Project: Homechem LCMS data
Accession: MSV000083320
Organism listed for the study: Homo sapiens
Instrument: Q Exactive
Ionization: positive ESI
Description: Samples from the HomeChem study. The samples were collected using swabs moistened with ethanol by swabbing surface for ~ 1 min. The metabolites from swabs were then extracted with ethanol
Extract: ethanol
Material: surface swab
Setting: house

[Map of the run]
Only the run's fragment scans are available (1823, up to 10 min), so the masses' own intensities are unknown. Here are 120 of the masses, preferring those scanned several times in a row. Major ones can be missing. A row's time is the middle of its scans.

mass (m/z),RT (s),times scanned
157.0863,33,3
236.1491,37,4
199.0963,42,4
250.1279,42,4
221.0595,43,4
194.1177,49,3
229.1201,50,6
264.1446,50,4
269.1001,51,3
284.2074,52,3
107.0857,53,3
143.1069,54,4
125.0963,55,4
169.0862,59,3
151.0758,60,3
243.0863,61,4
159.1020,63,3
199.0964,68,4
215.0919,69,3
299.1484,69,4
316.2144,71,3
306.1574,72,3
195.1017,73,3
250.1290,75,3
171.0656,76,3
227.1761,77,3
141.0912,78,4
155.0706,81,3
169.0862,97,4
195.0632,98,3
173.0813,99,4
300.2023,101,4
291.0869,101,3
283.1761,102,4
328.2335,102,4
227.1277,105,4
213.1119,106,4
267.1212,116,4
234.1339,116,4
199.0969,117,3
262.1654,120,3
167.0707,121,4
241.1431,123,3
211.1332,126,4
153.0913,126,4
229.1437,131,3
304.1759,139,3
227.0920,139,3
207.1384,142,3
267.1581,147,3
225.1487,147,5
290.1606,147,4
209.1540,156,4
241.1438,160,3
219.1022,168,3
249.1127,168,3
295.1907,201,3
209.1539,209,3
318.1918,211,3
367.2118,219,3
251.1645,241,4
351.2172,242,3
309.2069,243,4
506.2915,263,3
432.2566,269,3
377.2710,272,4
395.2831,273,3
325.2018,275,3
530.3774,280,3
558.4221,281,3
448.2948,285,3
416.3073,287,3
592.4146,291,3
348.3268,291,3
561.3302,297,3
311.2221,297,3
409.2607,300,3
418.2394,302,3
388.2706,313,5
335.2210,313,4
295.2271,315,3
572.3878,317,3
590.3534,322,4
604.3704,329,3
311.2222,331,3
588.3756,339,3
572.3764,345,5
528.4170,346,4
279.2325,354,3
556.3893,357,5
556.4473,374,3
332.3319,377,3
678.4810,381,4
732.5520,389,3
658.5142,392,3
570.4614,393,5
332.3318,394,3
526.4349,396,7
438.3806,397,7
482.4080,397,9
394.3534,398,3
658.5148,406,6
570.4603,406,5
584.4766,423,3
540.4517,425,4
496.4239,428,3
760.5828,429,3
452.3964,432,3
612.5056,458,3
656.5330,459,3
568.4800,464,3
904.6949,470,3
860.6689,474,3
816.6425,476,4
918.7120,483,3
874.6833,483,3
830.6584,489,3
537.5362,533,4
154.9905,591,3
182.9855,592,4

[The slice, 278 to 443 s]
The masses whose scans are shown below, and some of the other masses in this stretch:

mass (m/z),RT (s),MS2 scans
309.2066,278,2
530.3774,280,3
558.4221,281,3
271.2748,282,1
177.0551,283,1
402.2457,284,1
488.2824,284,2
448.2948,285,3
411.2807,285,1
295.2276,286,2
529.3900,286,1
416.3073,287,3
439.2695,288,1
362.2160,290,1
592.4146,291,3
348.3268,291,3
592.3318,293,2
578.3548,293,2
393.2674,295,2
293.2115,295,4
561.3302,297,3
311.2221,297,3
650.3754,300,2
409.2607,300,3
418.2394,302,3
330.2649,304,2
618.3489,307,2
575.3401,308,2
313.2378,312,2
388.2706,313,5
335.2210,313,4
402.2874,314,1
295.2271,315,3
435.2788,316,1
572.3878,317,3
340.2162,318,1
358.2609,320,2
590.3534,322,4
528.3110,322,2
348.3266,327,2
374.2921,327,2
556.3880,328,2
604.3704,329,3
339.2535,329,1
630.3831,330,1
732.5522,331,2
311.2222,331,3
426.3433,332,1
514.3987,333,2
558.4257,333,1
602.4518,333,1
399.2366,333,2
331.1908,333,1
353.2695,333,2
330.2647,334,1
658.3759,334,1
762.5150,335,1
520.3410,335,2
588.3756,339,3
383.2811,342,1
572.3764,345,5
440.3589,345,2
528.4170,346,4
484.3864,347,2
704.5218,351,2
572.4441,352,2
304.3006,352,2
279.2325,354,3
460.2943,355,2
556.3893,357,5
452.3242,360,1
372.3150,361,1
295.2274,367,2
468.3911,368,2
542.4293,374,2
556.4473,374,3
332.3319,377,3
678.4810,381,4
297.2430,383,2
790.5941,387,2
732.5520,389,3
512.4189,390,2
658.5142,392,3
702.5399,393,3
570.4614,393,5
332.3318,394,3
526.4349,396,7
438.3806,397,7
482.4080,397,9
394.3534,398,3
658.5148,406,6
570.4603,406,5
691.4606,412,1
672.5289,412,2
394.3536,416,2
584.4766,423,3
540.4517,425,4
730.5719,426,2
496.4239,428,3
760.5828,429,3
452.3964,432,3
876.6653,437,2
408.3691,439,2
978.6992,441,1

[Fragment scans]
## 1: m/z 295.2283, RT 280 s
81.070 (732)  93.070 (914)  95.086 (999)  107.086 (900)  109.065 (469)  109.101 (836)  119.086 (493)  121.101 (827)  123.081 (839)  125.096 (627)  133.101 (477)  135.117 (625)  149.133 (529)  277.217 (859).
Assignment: Composition C18H31O3+; not identified further. Confidence 1.00.
Peaks: 81.070 C6H9+; 93.070 C7H9+; 95.086 C7H11+; 107.086 C8H11+ (C10H20O3 lost); 109.065 C7H9O+ (C11H22O2 lost); 109.101 C8H13+ (C10H18O3 lost); 119.086 C9H11+ (C9H20O3 lost); 121.101 C9H13+ (C9H18O3 lost); 125.096 C8H13O+ (C10H18O2 lost); 133.101 C10H13+ (C8H18O3 lost); 135.117 C10H15+ (C8H16O3 lost); 149.133 C11H17+ (C7H14O3 lost); 277.217 C18H29O2+ (H2O lost)

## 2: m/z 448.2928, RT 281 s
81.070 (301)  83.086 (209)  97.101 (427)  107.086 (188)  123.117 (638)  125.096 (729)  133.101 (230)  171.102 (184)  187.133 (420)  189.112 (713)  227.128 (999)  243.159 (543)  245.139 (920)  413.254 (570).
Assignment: Ion formula probably C22H42NO8+.
Peaks: 81.070 C6H9+; 83.086 C6H11+; 97.101 C7H13+; 107.086 C8H11+; 123.117 C9H15+; 125.096 C8H13O+; 133.101 C10H13+; 171.102 C9H15O3+; 187.133 C10H19O3+; 189.112 C9H17O4+; 227.128 C12H19O4+; 243.159 C13H23O4+; 245.139 C12H21O5+; 413.254 C22H37O7+ (H2O + NH3 lost)

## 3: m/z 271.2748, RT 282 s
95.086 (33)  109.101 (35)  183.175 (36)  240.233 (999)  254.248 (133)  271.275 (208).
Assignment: Tentatively N-[3-(methylamino)propyl]dodecanamide, CCCCCCCCCCCC(=O)NCCCNC or a related isomer (C16H34N2O, [M+H]+). Confidence 0.67.
Peaks: 240.233 C15H30NO+ (CH5N lost); 254.248 C16H32NO+ (NH3 lost); 271.275 C16H35N2O+ precursor

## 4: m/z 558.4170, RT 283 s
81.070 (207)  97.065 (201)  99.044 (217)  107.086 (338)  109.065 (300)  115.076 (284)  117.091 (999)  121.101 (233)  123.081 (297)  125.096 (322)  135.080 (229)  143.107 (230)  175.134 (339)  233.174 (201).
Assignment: Tentative formulas, best first: C34H56NO5+ 0.89. If C34H56NO5+: assigned ions: 233.174 C12H25O4+, 175.134 C9H19O3+, 143.107 C8H15O2+, 135.080 C9H11O+, 125.096 C8H13O+, 121.101 C9H13+, 117.091 C6H13O2+, 115.076 C6H11O2+, 109.065 C7H9O+, 107.086 C8H11+, 99.044 C5H7O2+, 97.065 C6H9O+, 81.070 C6H9+.

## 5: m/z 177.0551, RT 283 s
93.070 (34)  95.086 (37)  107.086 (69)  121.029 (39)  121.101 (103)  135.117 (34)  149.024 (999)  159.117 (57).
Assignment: [M+H-H2O]+ of C10H10O4; best candidate, uncertain: Monoethyl phthalate, CCOC(=O)c1ccccc1C(=O)O. Confidence 0.63.
Chance of each structure for C10H10O4 [M+H-H2O]+: Monoethyl phthalate, CCOC(=O)c1ccccc1C(=O)O 63%; other 37%
Peaks: 149.024 C8H5O3+ (C2H4 lost)

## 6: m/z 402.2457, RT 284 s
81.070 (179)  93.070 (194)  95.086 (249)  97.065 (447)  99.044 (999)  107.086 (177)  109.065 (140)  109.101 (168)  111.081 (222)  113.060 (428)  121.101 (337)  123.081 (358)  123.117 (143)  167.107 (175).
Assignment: Fragments with one fitting formula: 167.107 C10H15O2+, 123.117 C9H15+, 121.101 C9H13+, 113.060 C6H9O2+, 111.081 C7H11O+, 109.101 C8H13+, 109.065 C7H9O+, 107.086 C8H11+, 99.044 C5H7O2+, 97.065 C6H9O+, 95.086 C7H11+, 93.070 C7H9+, 81.070 C6H9+.

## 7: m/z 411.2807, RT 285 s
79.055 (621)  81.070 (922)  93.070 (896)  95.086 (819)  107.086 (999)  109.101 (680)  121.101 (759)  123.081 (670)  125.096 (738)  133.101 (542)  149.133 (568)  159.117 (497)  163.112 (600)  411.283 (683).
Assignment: Fragments with one fitting formula: 163.112 C11H15O+, 159.117 C12H15+, 149.133 C11H17+, 133.101 C10H13+, 125.096 C8H13O+, 121.101 C9H13+, 109.101 C8H13+, 107.086 C8H11+, 95.086 C7H11+, 93.070 C7H9+, 81.070 C6H9+, 79.055 C6H7+.

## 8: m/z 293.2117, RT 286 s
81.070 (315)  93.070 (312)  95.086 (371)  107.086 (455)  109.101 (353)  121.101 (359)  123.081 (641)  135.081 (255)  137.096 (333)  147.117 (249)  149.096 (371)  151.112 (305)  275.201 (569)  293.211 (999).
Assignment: Composition C18H29O3+; not identified further. Confidence 1.00. Likely class: Fatty Acyls.
Peaks: 81.070 C6H9+; 93.070 C7H9+; 95.086 C7H11+ (C11H18O3 lost); 107.086 C8H11+ (C10H18O3 lost); 109.101 C8H13+ (C10H16O3 lost); 121.101 C9H13+ (C9H16O3 lost); 135.081 C9H11O+ (C9H18O2 lost); 137.096 C9H13O+ (C9H16O2 lost); 147.117 C11H15+ (C7H14O3 lost); 149.096 C10H13O+ (C8H16O2 lost); 151.112 C10H15O+ (C8H14O2 lost); 275.201 C18H27O2+ (H2O lost); 293.211 C18H29O3+ precursor

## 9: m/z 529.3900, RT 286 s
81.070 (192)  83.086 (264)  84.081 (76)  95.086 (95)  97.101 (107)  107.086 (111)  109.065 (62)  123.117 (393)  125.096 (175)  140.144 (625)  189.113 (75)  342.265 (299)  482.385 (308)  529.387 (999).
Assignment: Fragments with one fitting formula: 140.144 C9H18N+, 125.096 C8H13O+, 123.117 C9H15+, 109.065 C7H9O+, 107.086 C8H11+, 97.101 C7H13+, 95.086 C7H11+, 84.081 C5H10N+, 83.086 C6H11+, 81.070 C6H9+.

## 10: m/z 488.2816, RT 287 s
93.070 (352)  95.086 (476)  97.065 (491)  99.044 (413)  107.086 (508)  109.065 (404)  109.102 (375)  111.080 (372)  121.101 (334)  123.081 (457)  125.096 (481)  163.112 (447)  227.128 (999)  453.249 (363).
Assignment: Tentative formulas, best first: C31H38NO4+ 0.27. Fragments with one fitting formula: 163.112 C11H15O+, 125.096 C8H13O+, 121.101 C9H13+, 111.080 C7H11O+, 109.102 C8H13+, 109.065 C7H9O+, 107.086 C8H11+, 99.044 C5H7O2+, 97.065 C6H9O+, 95.086 C7H11+, 93.070 C7H9+.

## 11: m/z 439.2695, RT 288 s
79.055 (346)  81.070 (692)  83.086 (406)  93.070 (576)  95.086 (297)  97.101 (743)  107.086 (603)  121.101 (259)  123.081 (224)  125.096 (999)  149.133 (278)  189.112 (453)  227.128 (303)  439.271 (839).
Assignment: Ion formula probably C24H39O7+. Confidence 0.74.
Peaks: 79.055 C6H7+; 81.070 C6H9+; 83.086 C6H11+; 93.070 C7H9+; 95.086 C7H11+; 97.101 C7H13+; 107.086 C8H11+; 121.101 C9H13+; 125.096 C8H13O+; 149.133 C11H17+; 189.112 C9H17O4+; 227.128 C12H19O4+; 439.271 C24H39O7+ precursor

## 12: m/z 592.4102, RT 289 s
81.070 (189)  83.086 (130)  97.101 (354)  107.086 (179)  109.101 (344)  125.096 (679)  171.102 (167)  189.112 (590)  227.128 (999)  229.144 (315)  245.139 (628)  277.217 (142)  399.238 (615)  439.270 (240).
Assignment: Fragments with one fitting formula: 171.102 C9H15O3+, 125.096 C8H13O+, 109.101 C8H13+, 107.086 C8H11+, 97.101 C7H13+, 83.086 C6H11+, 81.070 C6H9+.

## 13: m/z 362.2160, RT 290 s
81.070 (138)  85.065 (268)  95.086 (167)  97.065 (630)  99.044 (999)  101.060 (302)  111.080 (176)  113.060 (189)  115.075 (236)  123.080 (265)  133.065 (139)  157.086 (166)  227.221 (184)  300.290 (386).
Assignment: C17H32NO7+; most likely C17H28O7 as [M+NH4]+. No structure assigned. Confidence 0.80.
Peaks: 81.070 C6H9+; 85.065 C5H9O+; 95.086 C7H11+; 97.065 C6H9O+; 99.044 C5H7O2+; 101.060 C5H9O2+; 111.080 C7H11O+; 113.060 C6H9O2+; 115.075 C6H11O2+; 133.065 C9H9O+; 157.086 C8H13O3+

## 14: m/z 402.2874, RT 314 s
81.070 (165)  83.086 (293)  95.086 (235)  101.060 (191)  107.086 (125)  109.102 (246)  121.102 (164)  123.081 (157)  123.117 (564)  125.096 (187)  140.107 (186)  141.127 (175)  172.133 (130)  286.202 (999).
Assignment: Fragments with one fitting formula: 172.133 C9H18NO2+, 141.127 C9H17O+, 140.107 C8H14NO+, 125.096 C8H13O+, 123.117 C9H15+, 121.102 C9H13+, 109.102 C8H13+, 107.086 C8H11+, 101.060 C5H9O2+, 95.086 C7H11+, 83.086 C6H11+, 81.070 C6H9+.

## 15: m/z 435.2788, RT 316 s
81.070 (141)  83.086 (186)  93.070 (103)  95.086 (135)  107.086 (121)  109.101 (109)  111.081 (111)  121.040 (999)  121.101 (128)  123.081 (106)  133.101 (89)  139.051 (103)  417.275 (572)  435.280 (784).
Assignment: Fragments with one fitting formula: 139.051 C6H7N2O2+, 133.101 C10H13+, 121.101 C9H13+, 111.081 C7H11O+, 109.101 C8H13+, 107.086 C8H11+, 95.086 C7H11+, 93.070 C7H9+, 83.086 C6H11+, 81.070 C6H9+.

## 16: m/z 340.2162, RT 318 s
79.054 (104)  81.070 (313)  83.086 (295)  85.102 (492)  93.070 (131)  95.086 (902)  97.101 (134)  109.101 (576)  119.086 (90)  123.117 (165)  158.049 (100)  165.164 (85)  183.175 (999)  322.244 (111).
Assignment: Tentative formulas, best first: C15H34NO5S+ 0.14. Fragments with one fitting formula: 165.164 C12H21+, 123.117 C9H15+, 119.086 C9H11+, 109.101 C8H13+, 97.101 C7H13+, 95.086 C7H11+, 93.070 C7H9+, 85.102 C6H13+, 83.086 C6H11+, 81.070 C6H9+, 79.054 C6H7+.

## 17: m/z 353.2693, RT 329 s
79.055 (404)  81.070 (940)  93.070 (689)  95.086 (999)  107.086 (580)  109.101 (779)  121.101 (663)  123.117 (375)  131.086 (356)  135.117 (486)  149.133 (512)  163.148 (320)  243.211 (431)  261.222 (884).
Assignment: C21H37O4+; most likely C21H38O5 as [M+H-H2O]+. No structure assigned. Confidence 0.72.
Peaks: 79.055 C6H7+; 81.070 C6H9+; 93.070 C7H9+; 95.086 C7H11+; 107.086 C8H11+; 109.101 C8H13+; 121.101 C9H13+; 123.117 C9H15+; 131.086 C10H11+; 135.117 C10H15+; 149.133 C11H17+; 163.148 C12H19+ (C9H18O4 lost); 243.211 C18H27+; 261.222 C18H29O+ (C3H8O3 lost)

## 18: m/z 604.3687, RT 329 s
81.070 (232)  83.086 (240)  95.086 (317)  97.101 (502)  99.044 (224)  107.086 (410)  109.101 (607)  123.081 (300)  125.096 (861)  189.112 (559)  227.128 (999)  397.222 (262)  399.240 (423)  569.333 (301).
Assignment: Ion formula probably C30H54NO11+.
Peaks: 81.070 C6H9+; 83.086 C6H11+; 95.086 C7H11+; 97.101 C7H13+; 99.044 C5H7O2+; 107.086 C8H11+; 109.101 C8H13+; 125.096 C8H13O+; 189.112 C9H17O4+; 227.128 C12H19O4+; 397.222 C21H33O7+; 569.333 C30H49O10+ (H2O + NH3 lost)

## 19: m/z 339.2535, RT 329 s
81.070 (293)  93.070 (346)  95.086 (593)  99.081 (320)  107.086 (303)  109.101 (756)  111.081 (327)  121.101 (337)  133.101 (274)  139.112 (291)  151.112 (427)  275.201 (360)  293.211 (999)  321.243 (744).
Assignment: Tentatively the lipid FA 18:3;O2 ethyl ester (C20H34O4, [M+H]+). Confidence 0.51.
Peaks: 81.070 C6H9+; 93.070 C7H9+; 95.086 C7H11+; 99.081 C6H11O+; 107.086 C8H11+; 109.101 C8H13+; 111.081 C7H11O+; 121.101 C9H13+; 133.101 C10H13+; 139.112 C9H15O+; 151.112 C10H15O+ (C10H20O3 lost); 275.201 C18H27O2+; 293.211 C18H29O3+ (C2H6O lost); 321.243 C20H33O3+ (H2O lost)

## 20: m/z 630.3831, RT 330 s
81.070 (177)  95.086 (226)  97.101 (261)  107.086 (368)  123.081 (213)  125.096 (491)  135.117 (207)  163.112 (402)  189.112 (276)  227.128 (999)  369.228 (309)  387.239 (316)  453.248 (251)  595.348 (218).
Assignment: C32H56NO11+; most likely C32H52O11 as [M+NH4]+. No structure assigned. Confidence 0.75.
Peaks: 81.070 C6H9+; 95.086 C7H11+; 97.101 C7H13+; 107.086 C8H11+; 125.096 C8H13O+; 135.117 C10H15+; 163.112 C11H15O+; 189.112 C9H17O4+; 227.128 C12H19O4+; 369.228 C20H33O6+; 387.239 C20H35O7+; 453.248 C24H37O8+ (C8H19NO3 lost); 595.348 C32H51O10+ (H2O + NH3 lost)

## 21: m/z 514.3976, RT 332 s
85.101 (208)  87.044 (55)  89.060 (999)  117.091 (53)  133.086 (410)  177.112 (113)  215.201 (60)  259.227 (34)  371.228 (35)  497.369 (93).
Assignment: [M+NH4]+ of C25H52O9; best candidate, uncertain: CCCCCCCCCOCCOCCOCCOCCOCCOCCOCCOCCO. Confidence 0.65.
Chance of each structure for C25H52O9 [M+NH4]+: CCCCCCCCCOCCOCCOCCOCCOCCOCCOCCOCCO 65%; other 35%
Peaks: 85.101 C6H13+; 87.044 C4H7O2+; 89.060 C4H9O2+; 117.091 C6H13O2+; 133.086 C6H13O3+; 177.112 C8H17O4+; 215.201 C13H27O2+; 497.369 C25H53O9+ (NH3 lost)

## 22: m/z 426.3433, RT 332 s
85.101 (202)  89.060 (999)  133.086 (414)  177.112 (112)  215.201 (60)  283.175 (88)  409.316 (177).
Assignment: [M+NH4]+ of C21H44O7; best candidate, uncertain: CCCCCCCCCOCCOCCOCCOCCOCCOCCO. Confidence 0.66. Likely class: Organooxygen compounds.
Chance of each structure for C21H44O7 [M+NH4]+: CCCCCCCCCOCCOCCOCCOCCOCCOCCO 66%; other 34%
Peaks: 85.101 C6H13+; 89.060 C4H9O2+; 133.086 C6H13O3+; 177.112 C8H17O4+; 215.201 C13H27O2+; 283.175 C12H27O7+ (C9H21N lost); 409.316 C21H45O7+ (NH3 lost)

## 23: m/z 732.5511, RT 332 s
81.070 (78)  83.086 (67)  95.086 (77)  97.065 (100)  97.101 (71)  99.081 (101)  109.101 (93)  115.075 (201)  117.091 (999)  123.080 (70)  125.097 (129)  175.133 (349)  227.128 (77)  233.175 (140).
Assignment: Ion formula probably C36H78NO13+. A better scan would help confirm this. Confidence 0.53.
Chance of each structure for C36H74O13 [M+NH4]+: PPG (12), CC(O)COC(C)COC(C)COC(C)COC(C)COC(C)COC(C)COC(C)COC(C)COC(C)COC(C)COC(C)CO 31%; other 69%
Peaks: 81.070 C6H9+; 83.086 C6H11+; 95.086 C7H11+; 97.065 C6H9O+; 97.101 C7H13+; 99.081 C6H11O+; 109.101 C8H13+; 115.075 C6H11O2+; 117.091 C6H13O2+; 125.097 C8H13O+; 175.133 C9H19O3+; 227.128 C12H19O4+; 233.175 C12H25O4+

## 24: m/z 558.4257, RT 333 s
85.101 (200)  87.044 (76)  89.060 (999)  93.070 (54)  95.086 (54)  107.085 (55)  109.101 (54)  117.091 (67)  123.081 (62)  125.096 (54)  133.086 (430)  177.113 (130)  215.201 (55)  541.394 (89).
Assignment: Fragments with one fitting formula: 133.086 C6H13O3+, 125.096 C8H13O+, 117.091 C6H13O2+, 109.101 C8H13+, 107.085 C8H11+, 95.086 C7H11+, 93.070 C7H9+, 89.060 C4H9O2+, 87.044 C4H7O2+, 85.101 C6H13+.

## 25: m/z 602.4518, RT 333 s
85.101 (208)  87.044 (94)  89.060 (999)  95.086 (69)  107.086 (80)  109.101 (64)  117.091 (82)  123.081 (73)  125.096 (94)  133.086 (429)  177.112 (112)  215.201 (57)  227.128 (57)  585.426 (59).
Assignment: Fragments with one fitting formula: 133.086 C6H13O3+, 125.096 C8H13O+, 117.091 C6H13O2+, 109.101 C8H13+, 107.086 C8H11+, 95.086 C7H11+, 89.060 C4H9O2+, 87.044 C4H7O2+, 85.101 C6H13+.

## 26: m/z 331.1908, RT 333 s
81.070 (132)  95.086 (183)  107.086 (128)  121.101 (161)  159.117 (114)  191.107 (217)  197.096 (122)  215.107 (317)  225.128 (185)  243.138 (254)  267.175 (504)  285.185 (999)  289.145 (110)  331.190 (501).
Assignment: Tentatively Carnosol, CC(C)c1cc2c(c(O)c1O)C13CCCC(C)(C)C1CC2OC3=O or a related isomer (C20H26O4, [M+H]+). Confidence 0.56. Likely class: Prenol lipids.
Chance of each structure for C20H26O4 [M+H]+: Carnosol, CC(C)c1cc2c(c(O)c1O)C13CCCC(C)(C)C1CC2OC3=O 50%; CC(C)c1cc(O)c2c(c1O)C1CC3C(C)(C)CCCC23C(=O)O1 6%; CC(C)c1cc2c(c(O)c1O)C1C3CCC(C)(C)C1CC2OC3=O 5%; CC(C)c1cc2c(c(O)c1O)C1(C(=O)O)CCCC3(C)CC31CC2 4%; other 35%
Peaks: 81.070 C6H9+; 95.086 C7H11+; 107.086 C8H11+; 121.101 C9H13+; 159.117 C12H15+ (C8H12O4 lost); 191.107 C12H15O2+ (C8H12O2 lost); 197.096 C14H13O+ (C6H14O3 lost); 215.107 C14H15O2+ (C6H12O2 lost); 225.128 C16H17O+ (C4H10O3 lost); 243.138 C16H19O2+ (C4H8O2 lost); 267.175 C19H23O+ (CH2O2 + H2O lost); 285.185 C19H25O2+ (CH2O2 lost); 289.145 C17H21O4+ (C3H6 lost); 331.190 C20H27O4+ precursor

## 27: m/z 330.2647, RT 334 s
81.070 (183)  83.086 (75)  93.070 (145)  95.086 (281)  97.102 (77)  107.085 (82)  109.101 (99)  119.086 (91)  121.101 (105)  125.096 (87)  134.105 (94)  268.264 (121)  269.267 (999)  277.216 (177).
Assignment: C18H36NO4+; most likely C18H32O4 as [M+NH4]+. No structure assigned. Confidence 0.93.
Peaks: 81.070 C6H9+; 83.086 C6H11+; 93.070 C7H9+; 95.086 C7H11+; 97.102 C7H13+; 107.085 C8H11+; 109.101 C8H13+; 119.086 C9H11+; 121.101 C9H13+; 125.096 C8H13O+; 268.264 C17H34NO+ (CH2O3 lost); 277.216 C18H29O2+ (2 H2O + NH3 lost)

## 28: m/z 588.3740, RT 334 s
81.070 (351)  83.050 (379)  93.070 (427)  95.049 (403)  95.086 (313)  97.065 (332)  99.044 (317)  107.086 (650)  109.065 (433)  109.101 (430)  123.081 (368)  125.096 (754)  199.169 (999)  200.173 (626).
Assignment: Ion formula probably C30H54NO10+. A better scan would help confirm this. Confidence 0.75.
Peaks: 81.070 C6H9+; 83.050 C5H7O+; 93.070 C7H9+; 95.049 C6H7O+; 95.086 C7H11+; 97.065 C6H9O+; 99.044 C5H7O2+; 107.086 C8H11+; 109.065 C7H9O+; 109.101 C8H13+; 125.096 C8H13O+; 199.169 C12H23O2+

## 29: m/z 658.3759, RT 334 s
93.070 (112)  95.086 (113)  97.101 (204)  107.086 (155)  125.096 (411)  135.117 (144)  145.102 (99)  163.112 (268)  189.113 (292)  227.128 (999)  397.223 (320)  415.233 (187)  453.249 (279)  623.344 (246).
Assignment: Fragments with one fitting formula: 163.112 C11H15O+, 145.102 C11H13+, 135.117 C10H15+, 125.096 C8H13O+, 107.086 C8H11+, 97.101 C7H13+, 95.086 C7H11+, 93.070 C7H9+.

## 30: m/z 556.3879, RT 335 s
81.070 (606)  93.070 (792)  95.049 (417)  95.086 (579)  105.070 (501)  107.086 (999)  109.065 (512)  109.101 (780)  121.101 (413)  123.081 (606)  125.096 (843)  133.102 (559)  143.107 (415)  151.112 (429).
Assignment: Ion formula probably C30H54NO8+. Another ion of the same compound would help confirm this. Confidence 0.63.
Peaks: 81.070 C6H9+; 93.070 C7H9+; 95.049 C6H7O+; 95.086 C7H11+; 105.070 C8H9+; 107.086 C8H11+; 109.065 C7H9O+; 109.101 C8H13+; 121.101 C9H13+; 125.096 C8H13O+; 133.102 C10H13+; 143.107 C8H15O2+; 151.112 C10H15O+

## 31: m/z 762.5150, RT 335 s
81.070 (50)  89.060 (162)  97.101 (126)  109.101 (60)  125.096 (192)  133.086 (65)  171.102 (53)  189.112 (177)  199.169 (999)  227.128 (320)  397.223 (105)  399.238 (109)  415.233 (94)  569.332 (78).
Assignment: Fragments with one fitting formula: 171.102 C9H15O3+, 133.086 C6H13O3+, 125.096 C8H13O+, 109.101 C8H13+, 97.101 C7H13+, 89.060 C4H9O2+, 81.070 C6H9+.

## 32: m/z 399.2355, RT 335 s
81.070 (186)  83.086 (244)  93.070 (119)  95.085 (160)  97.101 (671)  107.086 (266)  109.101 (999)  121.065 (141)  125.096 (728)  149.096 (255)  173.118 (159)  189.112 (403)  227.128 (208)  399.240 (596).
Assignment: Tentative formulas, best first: C19H36NaO7+ 0.11. Fragments with one fitting formula: 173.118 C9H17O3+, 149.096 C10H13O+, 125.096 C8H13O+, 121.065 C8H9O+, 109.101 C8H13+, 107.086 C8H11+, 97.101 C7H13+, 95.085 C7H11+, 93.070 C7H9+, 83.086 C6H11+, 81.070 C6H9+.

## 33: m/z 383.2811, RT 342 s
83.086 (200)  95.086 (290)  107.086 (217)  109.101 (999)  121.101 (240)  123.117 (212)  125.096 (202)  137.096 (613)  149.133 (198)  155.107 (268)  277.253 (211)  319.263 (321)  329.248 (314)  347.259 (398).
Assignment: C22H39O5+; most likely C22H38O5 as [M+H]+. No structure assigned. Confidence 0.88.
Peaks: 83.086 C6H11+; 95.086 C7H11+; 107.086 C8H11+; 109.101 C8H13+; 121.101 C9H13+; 123.117 C9H15+; 125.096 C8H13O+; 137.096 C9H13O+; 149.133 C11H17+; 155.107 C9H15O2+; 277.253 C19H33O+ (C3H6O4 lost); 319.263 C21H35O2+ (CH2O2 + H2O lost); 329.248 C22H33O2+ (3 H2O lost); 347.259 C22H35O3+ (2 H2O lost)

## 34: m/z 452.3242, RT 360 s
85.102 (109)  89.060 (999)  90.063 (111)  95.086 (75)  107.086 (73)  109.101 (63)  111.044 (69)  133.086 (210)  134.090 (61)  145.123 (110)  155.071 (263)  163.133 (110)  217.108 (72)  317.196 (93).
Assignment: [M+NH4]+ of C22H42O8; best candidate, uncertain: Bis[2-(2-butoxyethoxy)ethyl] hexandioate, CCCCOCCOCCOC(=O)CCCCC(=O)OCCOCCOCCCC. A better scan would help confirm this. Confidence 0.65.
Chance of each structure for C22H42O8 [M+NH4]+: Bis[2-(2-butoxyethoxy)ethyl] hexandioate, CCCCOCCOCCOC(=O)CCCCC(=O)OCCOCCOCCCC 65%; other 35%
Peaks: 85.102 C6H13+; 89.060 C4H9O2+; 95.086 C7H11+; 107.086 C8H11+; 109.101 C8H13+; 111.044 C6H7O2+; 133.086 C6H13O3+; 145.123 C8H17O2+; 155.071 C8H11O3+; 163.133 C8H19O3+; 217.108 C10H17O5+

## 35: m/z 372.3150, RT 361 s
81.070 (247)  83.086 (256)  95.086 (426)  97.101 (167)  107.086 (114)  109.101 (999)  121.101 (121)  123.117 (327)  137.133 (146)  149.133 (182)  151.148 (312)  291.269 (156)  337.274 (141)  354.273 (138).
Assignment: Fragments with one fitting formula: 151.148 C11H19+, 149.133 C11H17+, 137.133 C10H17+, 123.117 C9H15+, 121.101 C9H13+, 109.101 C8H13+, 107.086 C8H11+, 97.101 C7H13+, 95.086 C7H11+, 83.086 C6H11+, 81.070 C6H9+.

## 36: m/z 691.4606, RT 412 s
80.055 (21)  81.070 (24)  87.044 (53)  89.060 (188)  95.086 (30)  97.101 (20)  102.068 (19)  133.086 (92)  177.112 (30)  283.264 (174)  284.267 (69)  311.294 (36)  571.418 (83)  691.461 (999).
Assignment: Fragments with one fitting formula: 133.086 C6H13O3+, 97.101 C7H13+, 95.086 C7H11+, 89.060 C4H9O2+, 87.044 C4H7O2+, 81.070 C6H9+.

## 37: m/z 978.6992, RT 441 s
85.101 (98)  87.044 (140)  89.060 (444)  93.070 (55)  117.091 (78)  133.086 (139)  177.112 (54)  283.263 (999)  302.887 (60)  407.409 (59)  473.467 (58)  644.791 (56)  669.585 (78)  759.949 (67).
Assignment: C48H100NO18+; most likely C48H96O18 as [M+NH4]+. No structure assigned. Confidence 0.88.
Chance of each structure for C48H96O18 [M+NH4]+: CCCCCCCCCCCCCCCC(=O)OCCOCCOCCOCCOCCOCCOCCOCCOCCOCCOCCOCCOCCOCCOCCOCCO (in silico) 22%; other 78%
Peaks: 85.101 C6H13+; 87.044 C4H7O2+; 89.060 C4H9O2+; 93.070 C7H9+; 117.091 C6H13O2+; 133.086 C6H13O3+; 177.112 C8H17O4+; 283.263 C18H35O2+

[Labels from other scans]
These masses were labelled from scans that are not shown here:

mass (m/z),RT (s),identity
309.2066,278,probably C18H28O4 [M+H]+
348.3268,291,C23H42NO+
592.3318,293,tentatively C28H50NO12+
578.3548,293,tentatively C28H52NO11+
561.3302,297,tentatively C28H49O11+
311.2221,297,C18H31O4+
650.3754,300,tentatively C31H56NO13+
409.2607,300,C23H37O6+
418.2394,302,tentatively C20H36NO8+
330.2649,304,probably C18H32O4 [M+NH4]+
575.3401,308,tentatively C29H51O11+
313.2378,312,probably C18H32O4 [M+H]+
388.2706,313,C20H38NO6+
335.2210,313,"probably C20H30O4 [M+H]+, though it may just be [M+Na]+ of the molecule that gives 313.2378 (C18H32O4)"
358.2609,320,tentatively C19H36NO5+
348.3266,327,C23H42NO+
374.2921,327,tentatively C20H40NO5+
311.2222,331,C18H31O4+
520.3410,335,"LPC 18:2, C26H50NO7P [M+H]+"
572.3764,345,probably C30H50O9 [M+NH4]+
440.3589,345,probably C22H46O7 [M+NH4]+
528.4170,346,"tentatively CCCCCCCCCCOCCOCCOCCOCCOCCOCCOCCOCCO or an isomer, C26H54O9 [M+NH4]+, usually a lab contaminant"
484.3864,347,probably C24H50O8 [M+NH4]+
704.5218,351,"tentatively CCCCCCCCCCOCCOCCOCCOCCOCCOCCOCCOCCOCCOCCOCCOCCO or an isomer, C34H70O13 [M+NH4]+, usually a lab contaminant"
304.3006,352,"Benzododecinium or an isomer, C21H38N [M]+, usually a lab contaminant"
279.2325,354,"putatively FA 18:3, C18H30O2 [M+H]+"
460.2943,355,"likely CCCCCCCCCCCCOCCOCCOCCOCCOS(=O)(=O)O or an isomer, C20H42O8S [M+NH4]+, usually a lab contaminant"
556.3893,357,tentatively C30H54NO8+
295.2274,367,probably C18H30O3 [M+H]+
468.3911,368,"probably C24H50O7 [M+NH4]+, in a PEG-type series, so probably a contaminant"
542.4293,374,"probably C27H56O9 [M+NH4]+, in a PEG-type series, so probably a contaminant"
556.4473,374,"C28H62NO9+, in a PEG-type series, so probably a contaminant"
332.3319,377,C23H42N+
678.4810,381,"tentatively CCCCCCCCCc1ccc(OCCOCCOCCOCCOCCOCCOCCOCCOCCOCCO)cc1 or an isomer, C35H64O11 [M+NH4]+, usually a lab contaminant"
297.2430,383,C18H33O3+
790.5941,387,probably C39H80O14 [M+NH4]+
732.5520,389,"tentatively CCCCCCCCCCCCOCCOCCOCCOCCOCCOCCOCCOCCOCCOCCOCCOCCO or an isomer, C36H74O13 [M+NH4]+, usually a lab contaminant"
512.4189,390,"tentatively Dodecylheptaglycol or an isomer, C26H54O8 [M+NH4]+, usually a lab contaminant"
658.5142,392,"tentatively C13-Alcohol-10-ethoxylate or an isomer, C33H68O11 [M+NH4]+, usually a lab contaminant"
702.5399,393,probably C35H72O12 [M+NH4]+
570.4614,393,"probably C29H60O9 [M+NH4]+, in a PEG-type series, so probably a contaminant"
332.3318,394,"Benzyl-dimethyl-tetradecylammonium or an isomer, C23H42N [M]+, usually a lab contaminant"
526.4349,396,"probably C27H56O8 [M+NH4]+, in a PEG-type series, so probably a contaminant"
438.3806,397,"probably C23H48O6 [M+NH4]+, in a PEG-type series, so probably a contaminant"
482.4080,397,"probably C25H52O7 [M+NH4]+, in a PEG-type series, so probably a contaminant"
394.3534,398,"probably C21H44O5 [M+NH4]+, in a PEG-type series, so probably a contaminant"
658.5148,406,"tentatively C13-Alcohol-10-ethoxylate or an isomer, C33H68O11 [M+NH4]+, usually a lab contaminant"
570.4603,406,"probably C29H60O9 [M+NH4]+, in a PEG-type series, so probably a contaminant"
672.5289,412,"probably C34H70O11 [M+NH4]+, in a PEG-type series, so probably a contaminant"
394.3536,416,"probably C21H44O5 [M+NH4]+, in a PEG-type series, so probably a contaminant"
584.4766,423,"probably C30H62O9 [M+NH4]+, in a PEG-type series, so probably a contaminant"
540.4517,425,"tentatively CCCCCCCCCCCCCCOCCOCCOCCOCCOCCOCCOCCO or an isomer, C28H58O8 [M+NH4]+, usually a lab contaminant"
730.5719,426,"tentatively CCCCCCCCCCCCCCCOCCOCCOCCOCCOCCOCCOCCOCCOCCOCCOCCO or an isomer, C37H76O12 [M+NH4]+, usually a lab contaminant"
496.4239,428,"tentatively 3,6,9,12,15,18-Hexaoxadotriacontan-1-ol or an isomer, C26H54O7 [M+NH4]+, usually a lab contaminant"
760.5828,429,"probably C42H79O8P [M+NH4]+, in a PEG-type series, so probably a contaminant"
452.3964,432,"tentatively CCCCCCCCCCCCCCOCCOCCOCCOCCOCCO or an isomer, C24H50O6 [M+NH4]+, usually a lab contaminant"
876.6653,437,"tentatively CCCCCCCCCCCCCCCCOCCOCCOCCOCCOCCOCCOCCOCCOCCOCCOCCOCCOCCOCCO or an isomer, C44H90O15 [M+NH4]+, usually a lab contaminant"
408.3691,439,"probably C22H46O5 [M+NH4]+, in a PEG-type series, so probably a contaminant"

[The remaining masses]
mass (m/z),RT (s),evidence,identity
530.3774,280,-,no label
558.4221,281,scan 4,no label
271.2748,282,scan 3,"tentatively N-[3-(methylamino)propyl]dodecanamide or an isomer, C16H34N2O [M+H]+, usually a lab contaminant"
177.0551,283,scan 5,"tentatively Monoethyl phthalate, C10H10O4 [M+H-H2O]+, usually a lab contaminant"
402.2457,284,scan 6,no label
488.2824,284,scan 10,no label
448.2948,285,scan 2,tentatively C22H42NO8+
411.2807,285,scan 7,no label
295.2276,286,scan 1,C18H31O3+
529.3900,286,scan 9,no label
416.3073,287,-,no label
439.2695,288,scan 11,tentatively C24H39O7+
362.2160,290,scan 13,probably C17H28O7 [M+NH4]+
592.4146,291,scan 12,no label
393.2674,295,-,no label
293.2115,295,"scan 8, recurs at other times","C18H29O3+ (perhaps background, or a peak's tail)"
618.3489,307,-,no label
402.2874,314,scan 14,no label
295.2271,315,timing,probably [M+H-H2O]+ of the molecule that gives 313.2378 (C18H32O4)
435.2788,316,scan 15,no label
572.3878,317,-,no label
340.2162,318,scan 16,no label
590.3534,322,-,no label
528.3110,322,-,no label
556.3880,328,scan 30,tentatively C30H54NO8+
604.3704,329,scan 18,tentatively C30H54NO11+
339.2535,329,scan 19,"tentatively FA 18:3;O2 ethyl ester, C20H34O4 [M+H]+"
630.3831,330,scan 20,probably C32H52O11 [M+NH4]+
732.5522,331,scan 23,tentatively C36H78NO13+
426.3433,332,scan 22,"tentatively CCCCCCCCCOCCOCCOCCOCCOCCOCCO, C21H44O7 [M+NH4]+, usually a lab contaminant"
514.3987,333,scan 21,"tentatively CCCCCCCCCOCCOCCOCCOCCOCCOCCOCCOCCO, C25H52O9 [M+NH4]+, usually a lab contaminant"
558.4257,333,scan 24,no label
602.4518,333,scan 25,no label
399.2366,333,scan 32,no label
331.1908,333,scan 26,"tentatively Carnosol or an isomer, C20H26O4 [M+H]+"
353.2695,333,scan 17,probably C21H38O5 [M+H-H2O]+
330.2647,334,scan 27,probably C18H32O4 [M+NH4]+
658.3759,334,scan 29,no label
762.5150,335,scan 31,no label
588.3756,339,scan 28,tentatively C30H54NO10+
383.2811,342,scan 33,probably C22H38O5 [M+H]+
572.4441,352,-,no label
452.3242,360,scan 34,"tentatively Bis[2-(2-butoxyethoxy)ethyl] hexandioate, C22H42O8 [M+NH4]+, usually a lab contaminant"
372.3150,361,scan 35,no label
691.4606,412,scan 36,no label
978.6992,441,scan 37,probably C48H96O18 [M+NH4]+

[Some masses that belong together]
- At 312 s, 2 masses probably come from one molecule, C18H32O4: 313.2378 [M+H]+ and 295.2271 [M+H-H2O]+.